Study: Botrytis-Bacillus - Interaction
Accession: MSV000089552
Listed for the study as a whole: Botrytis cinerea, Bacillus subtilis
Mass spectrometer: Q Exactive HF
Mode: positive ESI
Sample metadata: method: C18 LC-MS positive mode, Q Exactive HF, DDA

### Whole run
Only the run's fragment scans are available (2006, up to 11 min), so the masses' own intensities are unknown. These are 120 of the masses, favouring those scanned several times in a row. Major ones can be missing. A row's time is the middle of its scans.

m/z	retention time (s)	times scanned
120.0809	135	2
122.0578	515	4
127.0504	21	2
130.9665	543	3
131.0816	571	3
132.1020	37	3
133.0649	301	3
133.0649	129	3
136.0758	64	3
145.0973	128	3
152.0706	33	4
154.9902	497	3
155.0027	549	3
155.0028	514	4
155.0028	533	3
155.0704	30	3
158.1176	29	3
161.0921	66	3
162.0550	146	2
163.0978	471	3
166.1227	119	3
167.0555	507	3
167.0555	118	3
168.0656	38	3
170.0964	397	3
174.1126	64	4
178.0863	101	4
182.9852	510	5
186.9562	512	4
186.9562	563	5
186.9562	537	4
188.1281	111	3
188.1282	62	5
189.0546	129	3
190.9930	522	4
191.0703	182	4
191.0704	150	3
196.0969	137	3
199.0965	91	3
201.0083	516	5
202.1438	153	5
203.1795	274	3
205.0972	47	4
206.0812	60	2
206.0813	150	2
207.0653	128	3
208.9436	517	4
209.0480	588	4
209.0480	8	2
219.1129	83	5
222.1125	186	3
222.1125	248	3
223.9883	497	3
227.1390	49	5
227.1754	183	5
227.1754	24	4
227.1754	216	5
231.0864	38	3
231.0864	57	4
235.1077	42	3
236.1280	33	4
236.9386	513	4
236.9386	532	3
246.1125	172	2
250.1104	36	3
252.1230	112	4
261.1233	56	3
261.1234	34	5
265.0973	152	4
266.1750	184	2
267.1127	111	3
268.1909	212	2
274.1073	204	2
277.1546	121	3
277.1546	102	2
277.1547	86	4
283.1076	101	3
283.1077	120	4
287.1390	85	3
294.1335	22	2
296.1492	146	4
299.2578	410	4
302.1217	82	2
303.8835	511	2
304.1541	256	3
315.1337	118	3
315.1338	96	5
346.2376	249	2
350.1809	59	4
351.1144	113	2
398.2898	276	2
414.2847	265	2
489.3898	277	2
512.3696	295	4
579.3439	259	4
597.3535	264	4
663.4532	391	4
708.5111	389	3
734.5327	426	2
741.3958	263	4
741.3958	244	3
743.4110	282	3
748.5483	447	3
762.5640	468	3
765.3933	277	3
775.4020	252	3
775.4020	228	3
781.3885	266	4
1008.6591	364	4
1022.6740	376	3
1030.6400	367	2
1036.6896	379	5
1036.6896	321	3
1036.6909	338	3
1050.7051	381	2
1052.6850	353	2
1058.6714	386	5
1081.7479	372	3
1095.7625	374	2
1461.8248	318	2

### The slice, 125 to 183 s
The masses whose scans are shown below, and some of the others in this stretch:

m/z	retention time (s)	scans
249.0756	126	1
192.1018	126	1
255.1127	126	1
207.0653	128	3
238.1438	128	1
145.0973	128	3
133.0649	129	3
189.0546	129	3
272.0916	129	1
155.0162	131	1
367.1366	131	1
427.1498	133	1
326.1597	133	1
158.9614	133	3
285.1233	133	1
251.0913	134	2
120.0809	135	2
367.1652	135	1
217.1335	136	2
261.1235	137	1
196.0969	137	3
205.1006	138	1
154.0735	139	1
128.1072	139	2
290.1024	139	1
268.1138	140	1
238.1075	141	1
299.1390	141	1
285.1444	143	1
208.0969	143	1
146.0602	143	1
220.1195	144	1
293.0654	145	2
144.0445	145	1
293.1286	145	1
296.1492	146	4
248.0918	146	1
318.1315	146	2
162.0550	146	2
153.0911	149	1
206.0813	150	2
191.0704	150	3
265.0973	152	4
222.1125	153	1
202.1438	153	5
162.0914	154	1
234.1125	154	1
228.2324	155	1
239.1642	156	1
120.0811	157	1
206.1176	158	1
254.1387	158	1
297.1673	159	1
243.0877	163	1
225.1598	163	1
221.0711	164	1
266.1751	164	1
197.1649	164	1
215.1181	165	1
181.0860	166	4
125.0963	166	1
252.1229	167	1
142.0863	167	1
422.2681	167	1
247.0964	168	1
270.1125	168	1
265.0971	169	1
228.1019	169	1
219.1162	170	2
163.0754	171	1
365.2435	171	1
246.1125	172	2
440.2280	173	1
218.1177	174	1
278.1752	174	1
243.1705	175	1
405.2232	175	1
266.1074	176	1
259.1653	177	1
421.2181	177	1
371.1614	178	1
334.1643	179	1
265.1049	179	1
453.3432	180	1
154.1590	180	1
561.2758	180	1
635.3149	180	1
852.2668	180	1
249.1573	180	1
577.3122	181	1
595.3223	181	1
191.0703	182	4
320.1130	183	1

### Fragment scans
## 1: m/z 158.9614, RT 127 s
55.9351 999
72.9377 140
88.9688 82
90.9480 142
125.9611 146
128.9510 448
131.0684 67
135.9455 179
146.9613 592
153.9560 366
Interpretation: Reads as salt cluster ion.

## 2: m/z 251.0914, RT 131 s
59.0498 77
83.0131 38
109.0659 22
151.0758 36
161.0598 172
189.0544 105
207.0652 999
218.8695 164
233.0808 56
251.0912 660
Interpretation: Ion C13H15O5+, likely [M+H]+ of C13H14O5; structure open.
Peak assignments: 251.0912: C13H15O5+ (precursor); 233.0808: C13H13O4+; 207.0652: C11H11O4+; 189.0544: C11H9O3+; 161.0598: C10H9O2+; 59.0498: C3H7O+

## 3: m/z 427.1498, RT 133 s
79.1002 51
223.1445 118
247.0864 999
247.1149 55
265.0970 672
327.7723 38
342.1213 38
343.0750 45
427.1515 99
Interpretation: Composition C22H23N2O7+; not identified further.
Peak assignments: 427.1515: C22H23N2O7+ (precursor); 265.0970: C16H13N2O2+; 247.0864: C16H11N2O+

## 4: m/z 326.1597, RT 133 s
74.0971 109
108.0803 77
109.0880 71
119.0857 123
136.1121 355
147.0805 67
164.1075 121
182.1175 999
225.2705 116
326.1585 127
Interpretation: Ion C16H24NO6+, likely [M+H]+ of C16H23NO6; structure open.
Ranked candidates for C16H23NO6 [M+H]+: Monocrotaline, CC1C(=O)OC2CCN3CC=C(COC(=O)C(C)(O)C1(C)O)C23, p=0.21; not listed, p=0.79
Peak assignments: 326.1585: C16H24NO6+ (precursor); 182.1175: C10H16NO2+; 164.1075: C10H14NO+; 147.0805: C10H11O+; 136.1121: C9H14N+; 119.0857: C9H11+; 108.0803: C7H10N+; 74.0971: C4H12N+

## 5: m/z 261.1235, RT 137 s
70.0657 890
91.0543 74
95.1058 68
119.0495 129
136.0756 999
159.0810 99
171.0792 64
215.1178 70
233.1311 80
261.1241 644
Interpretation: Composition C14H17N2O3+; not identified further. Class: Carboxylic acids and derivatives.
Peak assignments: 261.1241: C14H17N2O3+ (precursor); 215.1178: C13H15N2O+; 159.0810: C11H11O+; 136.0756: C8H10NO+; 119.0495: C8H7O+; 91.0543: C7H7+; 70.0657: C4H8N+

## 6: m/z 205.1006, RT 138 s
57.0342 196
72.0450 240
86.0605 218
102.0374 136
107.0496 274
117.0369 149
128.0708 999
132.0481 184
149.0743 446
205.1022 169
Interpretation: Composition C8H17N2O2S+; not identified further. Class: Carboxylic acids and derivatives.
Peak assignments: 205.1022: C8H17N2O2S+ (precursor); 149.0743: C5H13N2OS+; 132.0481: C5H10NOS+; 128.0708: C6H10NO2+; 117.0369: C5H9OS+; 107.0496: C7H7O+; 102.0374: C4H8NS+; 86.0605: C4H8NO+; 72.0450: C3H6NO+; 57.0342: C3H5O+

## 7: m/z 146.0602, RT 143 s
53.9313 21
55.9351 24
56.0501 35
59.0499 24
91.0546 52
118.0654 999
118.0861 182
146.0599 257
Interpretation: Composition C9H8NO+; not identified further.
Peak assignments: 146.0599: C9H8NO+ (precursor); 118.0654: C8H8N+; 91.0546: C7H7+

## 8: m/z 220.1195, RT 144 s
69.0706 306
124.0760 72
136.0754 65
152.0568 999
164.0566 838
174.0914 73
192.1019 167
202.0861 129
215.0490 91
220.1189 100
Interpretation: Ion formula probably C10H14N5O+.
Ranked candidates for C10H13N5O [M+H]+: 8-oxo-isopentenyladenine, CC(C)=CCNc1ncnc2[nH]c(=O)[nH]c12, p=0.13; not listed, p=0.87
Peak assignments: 220.1189: C10H14N5O+ (precursor); 202.0861: C10H10N4O+•; 192.1019: C9H12N4O+•; 164.0566: C6H6N5O+; 152.0568: C5H6N5O+; 136.0754: C8H10NO+; 124.0760: C7H10NO+; 69.0706: C5H9+

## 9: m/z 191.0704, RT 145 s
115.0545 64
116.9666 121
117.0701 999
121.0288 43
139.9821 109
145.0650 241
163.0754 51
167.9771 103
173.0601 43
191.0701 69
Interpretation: Composition C11H11O3+; not identified further.
Peak assignments: 191.0701: C11H11O3+ (precursor); 173.0601: C11H9O2+; 163.0754: C10H11O2+; 145.0650: C10H9O+; 121.0288: C7H5O2+; 117.0701: C9H9+; 115.0545: C9H7+

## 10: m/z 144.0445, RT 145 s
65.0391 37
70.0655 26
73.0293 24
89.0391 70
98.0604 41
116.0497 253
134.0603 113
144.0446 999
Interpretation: Composition C9H6NO+; not identified further.
Peak assignments: 144.0446: C9H6NO+ (precursor); 116.0497: C8H6N+; 89.0391: C7H5+

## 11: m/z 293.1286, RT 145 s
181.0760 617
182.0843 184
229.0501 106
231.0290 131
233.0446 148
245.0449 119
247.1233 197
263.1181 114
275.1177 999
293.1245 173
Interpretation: Composition C18H17N2O2+; not identified further.
Peak assignments: 275.1177: C18H15N2O+; 263.1181: C17H15N2O+; 247.1233: C17H15N2+; 182.0843: C12H10N2+•; 181.0760: C12H9N2+

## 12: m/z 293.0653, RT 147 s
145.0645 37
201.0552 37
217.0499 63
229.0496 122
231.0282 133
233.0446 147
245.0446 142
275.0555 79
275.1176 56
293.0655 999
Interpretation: Ion C14H13O7+, likely [M+H]+ of C14H12O7; structure open.
Peak assignments: 293.0655: C14H13O7+ (precursor); 275.0555: C14H11O6+; 245.0446: C13H9O5+; 233.0446: C12H9O5+; 231.0282: C12H7O5+; 229.0496: C13H9O4+; 217.0499: C12H9O4+; 201.0552: C12H9O3+; 145.0645: C10H9O+

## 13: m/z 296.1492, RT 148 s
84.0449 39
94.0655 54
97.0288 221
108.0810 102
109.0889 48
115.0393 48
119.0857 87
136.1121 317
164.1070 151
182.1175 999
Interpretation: Composition C15H22NO5+; not identified further.
Peak assignments: 182.1175: C10H16NO2+; 164.1070: C10H14NO+; 136.1121: C9H14N+; 119.0857: C9H11+; 115.0393: C5H7O3+; 108.0810: C7H10N+; 97.0288: C5H5O2+; 94.0655: C6H8N+

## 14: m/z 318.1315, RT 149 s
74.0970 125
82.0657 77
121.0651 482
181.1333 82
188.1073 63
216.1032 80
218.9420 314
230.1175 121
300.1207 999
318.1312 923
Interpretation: Composition C15H21NNaO5+; not identified further. This ion alone may not settle the call.
Peak assignments: 318.1312: C15H21NNaO5+ (precursor); 300.1207: C15H19NNaO4+; 230.1175: C14H16NO2+; 216.1032: C13H14NO2+; 188.1073: C12H14NO+; 121.0651: C8H9O+; 82.0657: C5H8N+; 74.0970: C4H12N+

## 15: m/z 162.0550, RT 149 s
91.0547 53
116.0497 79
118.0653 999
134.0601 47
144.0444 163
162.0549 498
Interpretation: Neutral formula C9H7NO2 ([M+H]+); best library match Indole-3-carboxylic acid, SMILES O=C(O)c1c[nH]c2ccccc12. Belongs to Indoles and derivatives.
Peak assignments: 162.0549: C9H8NO2+ (precursor); 144.0444: C9H6NO+; 134.0601: C8H8NO+; 118.0653: C8H8N+; 116.0497: C8H6N+; 91.0547: C7H7+

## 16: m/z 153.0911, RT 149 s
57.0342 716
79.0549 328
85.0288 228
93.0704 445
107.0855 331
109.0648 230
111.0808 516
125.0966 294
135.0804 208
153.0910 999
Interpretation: Composition C9H13O2+; not identified further.
Peak assignments: 153.0910: C9H13O2+ (precursor); 135.0804: C9H11O+; 125.0966: C8H13O+; 111.0808: C7H11O+; 109.0648: C7H9O+; 107.0855: C8H11+; 93.0704: C7H9+; 85.0288: C4H5O2+; 79.0549: C6H7+; 57.0342: C3H5O+

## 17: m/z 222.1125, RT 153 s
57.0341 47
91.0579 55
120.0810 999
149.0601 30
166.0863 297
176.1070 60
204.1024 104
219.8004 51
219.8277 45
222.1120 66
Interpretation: Ion C12H16NO3+, likely [M+H]+ of C12H15NO3; structure open. Class: Carboxylic acids and derivatives.
Ranked candidates for C12H15NO3 [M+H]+: 3-phenyl-2-(propanoylamino)propanoic acid, CCC(=O)NC(Cc1ccccc1)C(=O)O, p=0.19; not listed, p=0.81
Peak assignments: 222.1120: C12H16NO3+ (precursor); 204.1024: C12H14NO2+; 176.1070: C11H14NO+; 166.0863: C9H12NO2+; 120.0810: C8H10N+; 57.0341: C3H5O+

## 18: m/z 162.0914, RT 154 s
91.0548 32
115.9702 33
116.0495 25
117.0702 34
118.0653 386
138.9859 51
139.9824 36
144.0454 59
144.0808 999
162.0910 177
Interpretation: Ion C10H12NO+, likely [M+H]+ of C10H11NO; structure open. Class: Indoles and derivatives.
Peak assignments: 162.0910: C10H12NO+ (precursor); 144.0808: C10H10N+; 118.0653: C8H8N+

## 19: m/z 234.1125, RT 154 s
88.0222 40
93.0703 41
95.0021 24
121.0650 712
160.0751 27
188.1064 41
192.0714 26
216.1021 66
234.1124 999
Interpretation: Composition C13H16NO3+; not identified further.
Peak assignments: 234.1124: C13H16NO3+ (precursor); 216.1021: C13H14NO2+; 188.1064: C12H14NO+; 121.0650: C8H9O+; 93.0703: C7H9+

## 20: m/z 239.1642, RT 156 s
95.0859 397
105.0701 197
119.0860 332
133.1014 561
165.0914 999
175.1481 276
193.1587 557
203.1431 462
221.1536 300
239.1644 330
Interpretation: Level 3: related to the [M+H-H2O]+ ion of 5-hydroxyculmorin, CC1(C)C(O)CCC2(C)C3C(O)CC2(C)C(O)C31, with +O -CH2 (+1.9793 Da). Ion formula C14H23O3+. The link is tentative.
Peak assignments: 239.1644: C14H23O3+ (precursor); 221.1536: C14H21O2+; 203.1431: C14H19O+; 193.1587: C13H21O+; 175.1481: C13H19+; 165.0914: C10H13O2+; 133.1014: C10H13+; 119.0860: C9H11+; 105.0701: C8H9+; 95.0859: C7H11+

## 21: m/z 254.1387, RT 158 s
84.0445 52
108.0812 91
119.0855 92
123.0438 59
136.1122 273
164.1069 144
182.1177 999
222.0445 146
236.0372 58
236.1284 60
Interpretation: Composition C13H20NO4+; not identified further.
Peak assignments: 236.1284: C13H18NO3+; 182.1177: C10H16NO2+; 164.1069: C10H14NO+; 136.1122: C9H14N+; 123.0438: C7H7O2+; 119.0855: C9H11+; 108.0812: C7H10N+; 84.0445: C4H6NO+

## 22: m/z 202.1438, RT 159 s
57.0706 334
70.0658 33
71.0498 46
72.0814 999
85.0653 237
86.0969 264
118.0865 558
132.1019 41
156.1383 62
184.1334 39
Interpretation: Ion C10H20NO3+, likely [M+H]+ of C10H19NO3; structure open. Class: Carboxylic acids and derivatives.
Ranked candidates for C10H19NO3 [M+H]+: 3-methyl-2-(2-methylbutanoylamino)butanoic acid, CCC(C)C(=O)NC(C(=O)O)C(C)C (in silico), p=0.07; CC(C)CC(=O)NC(C(=O)O)C(C)C, p=0.04; not listed, p=0.89
Peak assignments: 156.1383: C9H18NO+; 132.1019: C6H14NO2+; 118.0865: C5H12NO2+; 86.0969: C5H12N+; 85.0653: C5H9O+; 72.0814: C4H10N+; 71.0498: C4H7O+; 57.0706: C4H9+

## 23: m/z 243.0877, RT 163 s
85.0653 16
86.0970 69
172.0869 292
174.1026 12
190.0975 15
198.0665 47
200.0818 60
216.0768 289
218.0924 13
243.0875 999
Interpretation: Putatively lumichrome (C12H10N4O2, [M+H]+): Cc1cc2nc3[nH]c(=O)[nH]c(=O)c3nc2cc1C. (Pteridines and derivatives).
Peak assignments: 243.0875: C12H11N4O2+ (precursor); 216.0768: C11H10N3O2+; 200.0818: C11H10N3O+; 198.0665: C11H8N3O+; 172.0869: C10H10N3+

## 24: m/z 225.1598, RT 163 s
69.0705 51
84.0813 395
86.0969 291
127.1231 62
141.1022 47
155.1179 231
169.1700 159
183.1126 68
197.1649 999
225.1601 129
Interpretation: Composition C12H21N2O2+; not identified further.
Peak assignments: 225.1601: C12H21N2O2+ (precursor); 197.1649: C11H21N2O+; 183.1126: C9H15N2O2+; 169.1700: C10H21N2+; 155.1179: C8H15N2O+; 141.1022: C7H13N2O+; 127.1231: C7H15N2+; 86.0969: C5H12N+; 84.0813: C5H10N+; 69.0705: C5H9+

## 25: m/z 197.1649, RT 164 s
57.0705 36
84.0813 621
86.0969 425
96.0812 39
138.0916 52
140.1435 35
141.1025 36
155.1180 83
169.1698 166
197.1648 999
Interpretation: Composition C11H21N2O+; not identified further.
Peak assignments: 197.1648: C11H21N2O+ (precursor); 169.1698: C10H21N2+; 155.1180: C8H15N2O+; 141.1025: C7H13N2O+; 140.1435: C9H18N+; 138.0916: C8H12NO+; 96.0812: C6H10N+; 86.0969: C5H12N+; 84.0813: C5H10N+; 57.0705: C4H9+

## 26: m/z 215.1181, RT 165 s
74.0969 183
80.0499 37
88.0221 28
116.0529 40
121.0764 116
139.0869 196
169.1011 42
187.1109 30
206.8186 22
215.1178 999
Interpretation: Ion C13H15N2O+, likely [M+H]+ of C13H14N2O; structure open.
Ranked candidates for C13H14N2O [M+H]+: 4-[(5,6-dimethylpyrazin-2-yl)methyl]phenol, Cc1ncc(Cc2ccc(O)cc2)nc1C, p=0.11; Cc1cnc(C)c(Cc2ccc(O)cc2)n1 (in silico), p=0.05; not listed, p=0.84
Peak assignments: 215.1178: C13H15N2O+ (precursor); 139.0869: C7H11N2O+; 121.0764: C7H9N2+; 80.0499: C5H6N+

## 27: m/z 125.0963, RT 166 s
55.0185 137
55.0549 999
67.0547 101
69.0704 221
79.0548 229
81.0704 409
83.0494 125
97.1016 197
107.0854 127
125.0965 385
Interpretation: Composition C8H13O+; not identified further.
Peak assignments: 125.0965: C8H13O+ (precursor); 107.0854: C8H11+; 97.1016: C7H13+; 83.0494: C5H7O+; 81.0704: C6H9+; 79.0548: C6H7+; 69.0704: C5H9+; 67.0547: C5H7+; 55.0549: C4H7+; 55.0185: C3H3O+

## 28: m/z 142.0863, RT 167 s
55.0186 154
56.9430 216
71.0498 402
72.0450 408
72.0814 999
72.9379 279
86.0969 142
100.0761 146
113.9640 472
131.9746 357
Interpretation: Composition C7H12NO2+; not identified further. Possibly formed in the source.
Peak assignments: 100.0761: C5H10NO+; 86.0969: C5H12N+; 72.0814: C4H10N+; 72.0450: C3H6NO+; 71.0498: C4H7O+; 55.0186: C3H3O+

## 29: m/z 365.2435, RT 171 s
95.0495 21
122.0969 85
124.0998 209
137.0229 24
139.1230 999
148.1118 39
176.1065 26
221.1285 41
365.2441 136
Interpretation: Composition C20H33N2O4+; not identified further.
Peak assignments: 365.2441: C20H33N2O4+ (precursor); 221.1285: C12H17N2O2+; 139.1230: C8H15N2+; 122.0969: C8H12N+

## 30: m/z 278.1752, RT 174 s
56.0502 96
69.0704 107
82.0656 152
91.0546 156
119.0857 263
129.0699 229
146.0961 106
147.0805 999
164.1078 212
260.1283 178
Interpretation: Composition C16H24NO3+; not identified further.
Peak assignments: 164.1078: C10H14NO+; 147.0805: C10H11O+; 146.0961: C10H12N+; 129.0699: C10H9+; 119.0857: C9H11+; 91.0546: C7H7+; 82.0656: C5H8N+; 69.0704: C5H9+; 56.0502: C3H6N+

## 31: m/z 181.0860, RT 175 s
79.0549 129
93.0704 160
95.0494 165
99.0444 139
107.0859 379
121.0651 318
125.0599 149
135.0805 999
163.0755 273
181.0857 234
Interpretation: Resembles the [M+H]+ spectrum of Terrein (CCCC1CC(=O)C(=O)C1=O, m/z 155.0703); the precursor differs by +C2H2. That gives C10H12O3 ([M+H]+). The formula is firmer than the structure.
Peak assignments: 181.0857: C10H13O3+ (precursor); 163.0755: C10H11O2+; 135.0805: C9H11O+; 121.0651: C8H9O+; 107.0859: C8H11+; 95.0494: C6H7O+; 93.0704: C7H9+; 79.0549: C6H7+

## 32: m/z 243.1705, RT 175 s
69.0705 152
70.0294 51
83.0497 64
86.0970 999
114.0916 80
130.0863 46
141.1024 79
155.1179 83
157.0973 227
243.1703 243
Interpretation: Composition C12H23N2O3+; not identified further.
Peak assignments: 243.1703: C12H23N2O3+ (precursor); 157.0973: C7H13N2O2+; 155.1179: C8H15N2O+; 141.1024: C7H13N2O+; 130.0863: C6H12NO2+; 114.0916: C6H12NO+; 86.0970: C5H12N+; 83.0497: C5H7O+; 70.0294: C3H4NO+; 69.0705: C5H9+

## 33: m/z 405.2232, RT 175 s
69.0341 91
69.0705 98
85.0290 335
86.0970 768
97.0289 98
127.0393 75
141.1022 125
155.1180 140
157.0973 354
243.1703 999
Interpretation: Ion C18H33N2O8+, likely [M+H]+ of C18H32N2O8; structure open.
Ranked candidates for C18H32N2O8 [M+H]+: CC(C)CC1NC(=O)C(CC(C)C)N(OC2OC(CO)C(O)C(O)C2O)C1=O, p=0.18; not listed, p=0.82
Peak assignments: 243.1703: C12H23N2O3+; 157.0973: C7H13N2O2+; 155.1180: C8H15N2O+; 141.1022: C7H13N2O+; 127.0393: C6H7O3+; 97.0289: C5H5O2+; 86.0970: C5H12N+; 85.0290: C4H5O2+; 69.0705: C5H9+; 69.0341: C4H5O+

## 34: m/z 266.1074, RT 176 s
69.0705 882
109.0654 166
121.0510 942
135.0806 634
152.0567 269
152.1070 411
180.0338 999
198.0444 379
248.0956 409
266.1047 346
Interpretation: Ion C11H16N5OS+, likely [M+H]+ of C11H15N5OS; structure open. Class: Imidazopyrimidines.
Ranked candidates for C11H15N5OS [M+H]+: CC(C)=CCNc1nc(S(C)=O)nc2nc[nH]c12 (in silico), p=0.21; not listed, p=0.79
Peak assignments: 266.1047: C11H16N5OS+ (precursor); 198.0444: C6H8N5OS+; 180.0338: C6H6N5S+; 152.1070: C9H14NO+; 152.0567: C5H6N5O+; 121.0510: C5H5N4+; 109.0654: C7H9O+; 69.0705: C5H9+

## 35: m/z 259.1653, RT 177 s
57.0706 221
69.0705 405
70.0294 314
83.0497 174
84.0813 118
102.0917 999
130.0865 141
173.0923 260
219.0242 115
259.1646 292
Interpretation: Composition C12H23N2O4+; not identified further.
Ranked candidates for C12H22N2O4 [M+H]+: 1,4-dihydroxy-3,6-bis(2-methylpropyl)piperazine-2,5-dione, CC(C)CC1C(=O)N(O)C(CC(C)C)C(=O)N1O, p=0.14; 3,6-bis[(2R)-butan-2-yl]-1,4-dihydroxypiperazine-2,5-dione, CCC(C)C1C(=O)N(O)C(C(C)CC)C(=O)N1O, p=0.07; not listed, p=0.79
Peak assignments: 259.1646: C12H23N2O4+ (precursor); 173.0923: C7H13N2O3+; 130.0865: C6H12NO2+; 102.0917: C5H12NO+; 84.0813: C5H10N+; 83.0497: C5H7O+; 70.0294: C3H4NO+; 69.0705: C5H9+; 57.0706: C4H9+

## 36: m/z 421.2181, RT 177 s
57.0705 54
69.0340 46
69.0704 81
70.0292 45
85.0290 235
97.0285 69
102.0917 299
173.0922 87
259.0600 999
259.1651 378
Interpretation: Mass differences fit C6H10O5 to 259.1651. Low-mass fragments fit 173.0922 C7H13N2O3+, 102.0917 C5H12NO+, 97.0285 C5H5O2+, 85.0290 C4H5O2+, 69.0704 C5H9+, 57.0705 C4H9+.

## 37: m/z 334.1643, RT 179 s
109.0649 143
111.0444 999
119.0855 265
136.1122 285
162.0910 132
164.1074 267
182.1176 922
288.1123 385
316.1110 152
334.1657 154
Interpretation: Low-mass fragments fit 164.1074 C10H14NO+, 136.1122 C9H14N+, 119.0855 C9H11+, 111.0444 C6H7O2+, 109.0649 C7H9O+.

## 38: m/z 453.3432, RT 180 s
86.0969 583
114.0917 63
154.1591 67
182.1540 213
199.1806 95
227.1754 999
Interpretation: Composition C24H45N4O4+; not identified further. Class: Carboxylic acids and derivatives.
Peak assignments: 227.1754: C12H23N2O2+; 199.1806: C11H23N2O+; 182.1540: C11H20NO+; 154.1591: C10H20N+; 114.0917: C6H12NO+; 86.0969: C5H12N+

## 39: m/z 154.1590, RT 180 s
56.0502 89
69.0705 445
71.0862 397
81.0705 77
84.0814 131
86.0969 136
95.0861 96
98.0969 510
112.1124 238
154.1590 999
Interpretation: Composition C10H20N+; not identified further.
Peak assignments: 154.1590: C10H20N+ (precursor); 112.1124: C7H14N+; 98.0969: C6H12N+; 95.0861: C7H11+; 86.0969: C5H12N+; 84.0814: C5H10N+; 81.0705: C6H9+; 71.0862: C5H11+; 69.0705: C5H9+; 56.0502: C3H6N+

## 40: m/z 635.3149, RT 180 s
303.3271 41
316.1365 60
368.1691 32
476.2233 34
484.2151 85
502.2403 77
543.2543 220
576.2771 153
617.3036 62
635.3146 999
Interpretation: No confident match or formula.

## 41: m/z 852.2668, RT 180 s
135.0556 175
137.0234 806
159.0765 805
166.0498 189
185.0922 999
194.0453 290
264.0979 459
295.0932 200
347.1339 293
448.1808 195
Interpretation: Ion C38H42N7O16+, likely [M+H]+ of C38H41N7O16; structure open. Class: Peptidomimetics.
Ranked candidates for C38H41N7O16 [M+H]+: Bacillibactin E, CC1OC(=O)C(NC(=O)CNC(=O)c2cccc(O)c2O)C(C)OC(=O)C(NC(=O)CNC(=O)c2cccc(O)c2O)C(C)OC(=O)C1NC(=O)CNC(=O)c1cccnc1, p=0.43; not listed, p=0.57
Peak assignments: 347.1339: C15H23O9+; 295.0932: C13H15N2O6+; 264.0979: C12H14N3O4+; 194.0453: C9H8NO4+; 185.0922: C8H13N2O3+; 166.0498: C8H8NO3+; 159.0765: C6H11N2O3+; 137.0234: C7H5O3+; 135.0556: C7H7N2O+

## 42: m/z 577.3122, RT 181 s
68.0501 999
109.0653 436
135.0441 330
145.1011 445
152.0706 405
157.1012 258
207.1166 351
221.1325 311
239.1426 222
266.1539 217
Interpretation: Ion formula probably C30H45N2O9+.
Peak assignments: 266.1539: C18H20NO+; 239.1426: C17H19O+; 221.1325: C17H17+; 207.1166: C16H15+; 157.1012: C12H13+; 152.0706: C8H10NO2+; 145.1011: C11H13+; 135.0441: C8H7O2+; 109.0653: C7H9O+; 68.0501: C4H6N+

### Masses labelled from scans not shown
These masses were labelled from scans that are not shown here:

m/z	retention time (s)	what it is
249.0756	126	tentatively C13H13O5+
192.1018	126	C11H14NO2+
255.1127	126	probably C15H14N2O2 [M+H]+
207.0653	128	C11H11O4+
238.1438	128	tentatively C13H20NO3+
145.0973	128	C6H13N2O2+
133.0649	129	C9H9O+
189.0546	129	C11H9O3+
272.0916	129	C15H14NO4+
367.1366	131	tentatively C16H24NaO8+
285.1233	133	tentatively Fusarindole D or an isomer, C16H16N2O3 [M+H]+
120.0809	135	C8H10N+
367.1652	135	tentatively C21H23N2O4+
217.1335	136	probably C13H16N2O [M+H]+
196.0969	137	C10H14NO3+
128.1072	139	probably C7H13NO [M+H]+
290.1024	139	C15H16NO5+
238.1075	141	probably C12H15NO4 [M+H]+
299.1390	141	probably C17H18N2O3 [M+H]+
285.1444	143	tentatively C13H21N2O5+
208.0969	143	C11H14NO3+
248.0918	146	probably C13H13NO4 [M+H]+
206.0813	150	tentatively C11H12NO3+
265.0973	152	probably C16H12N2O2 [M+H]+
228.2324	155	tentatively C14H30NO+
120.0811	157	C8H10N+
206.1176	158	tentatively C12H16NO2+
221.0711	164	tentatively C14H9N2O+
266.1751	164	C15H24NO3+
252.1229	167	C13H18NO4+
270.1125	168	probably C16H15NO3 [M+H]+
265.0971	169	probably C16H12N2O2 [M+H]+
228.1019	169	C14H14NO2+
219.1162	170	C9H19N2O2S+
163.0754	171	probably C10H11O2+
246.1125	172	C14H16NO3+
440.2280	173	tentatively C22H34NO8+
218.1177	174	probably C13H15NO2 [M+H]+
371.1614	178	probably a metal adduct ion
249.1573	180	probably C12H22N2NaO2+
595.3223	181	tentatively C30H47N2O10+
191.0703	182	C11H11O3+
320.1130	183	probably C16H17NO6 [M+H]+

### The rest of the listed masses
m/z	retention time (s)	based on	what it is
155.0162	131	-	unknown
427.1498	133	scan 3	C22H23N2O7+
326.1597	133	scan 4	probably C16H23NO6 [M+H]+
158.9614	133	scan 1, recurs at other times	probably a salt cluster ion (perhaps background, or a peak's tail)
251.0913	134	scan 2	probably C13H14O5 [M+H]+
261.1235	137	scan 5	C14H17N2O3+
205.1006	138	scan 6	C8H17N2O2S+
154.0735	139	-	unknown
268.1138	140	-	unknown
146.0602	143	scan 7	C9H8NO+
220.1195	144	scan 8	tentatively C10H14N5O+
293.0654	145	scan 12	probably C14H12O7 [M+H]+
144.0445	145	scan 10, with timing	probably [M+H-H2O]+ of the molecule that gives 162.0550 (putatively Indole-3-carboxylic acid)
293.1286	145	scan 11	C18H17N2O2+
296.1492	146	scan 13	C15H22NO5+
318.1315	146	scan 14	probably C15H21NNaO5+
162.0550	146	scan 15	putatively Indole-3-carboxylic acid, C9H7NO2 [M+H]+
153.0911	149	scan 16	C9H13O2+
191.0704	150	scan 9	C11H11O3+
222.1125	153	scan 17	probably C12H15NO3 [M+H]+
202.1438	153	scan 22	probably C10H19NO3 [M+H]+
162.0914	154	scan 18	probably C10H11NO [M+H]+
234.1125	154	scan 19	C13H16NO3+
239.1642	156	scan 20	C14H23O3+
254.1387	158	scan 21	C13H20NO4+
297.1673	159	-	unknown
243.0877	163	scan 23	putatively lumichrome, C12H10N4O2 [M+H]+
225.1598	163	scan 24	C12H21N2O2+
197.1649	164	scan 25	C11H21N2O+
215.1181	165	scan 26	probably C13H14N2O [M+H]+
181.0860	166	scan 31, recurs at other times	probably C10H12O3 [M+H]+ (perhaps background, or a peak's tail)
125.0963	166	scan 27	C8H13O+
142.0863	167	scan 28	C7H12NO2+
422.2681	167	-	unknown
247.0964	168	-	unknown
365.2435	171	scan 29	C20H33N2O4+
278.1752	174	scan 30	C16H24NO3+
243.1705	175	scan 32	C12H23N2O3+
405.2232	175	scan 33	probably C18H32N2O8 [M+H]+
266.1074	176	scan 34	probably C11H15N5OS [M+H]+
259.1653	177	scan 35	C12H23N2O4+
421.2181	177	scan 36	unknown
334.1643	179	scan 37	unknown
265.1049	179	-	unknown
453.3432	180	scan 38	C24H45N4O4+
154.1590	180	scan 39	C10H20N+
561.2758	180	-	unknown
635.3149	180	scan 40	unknown
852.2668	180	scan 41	probably C38H41N7O16 [M+H]+
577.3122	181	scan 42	tentatively C30H45N2O9+

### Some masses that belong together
- At 146 s, 2 masses probably come from one molecule, putatively Indole-3-carboxylic acid (C9H7NO2): 162.0550 [M+H]+ and 144.0445 [M+H-H2O]+.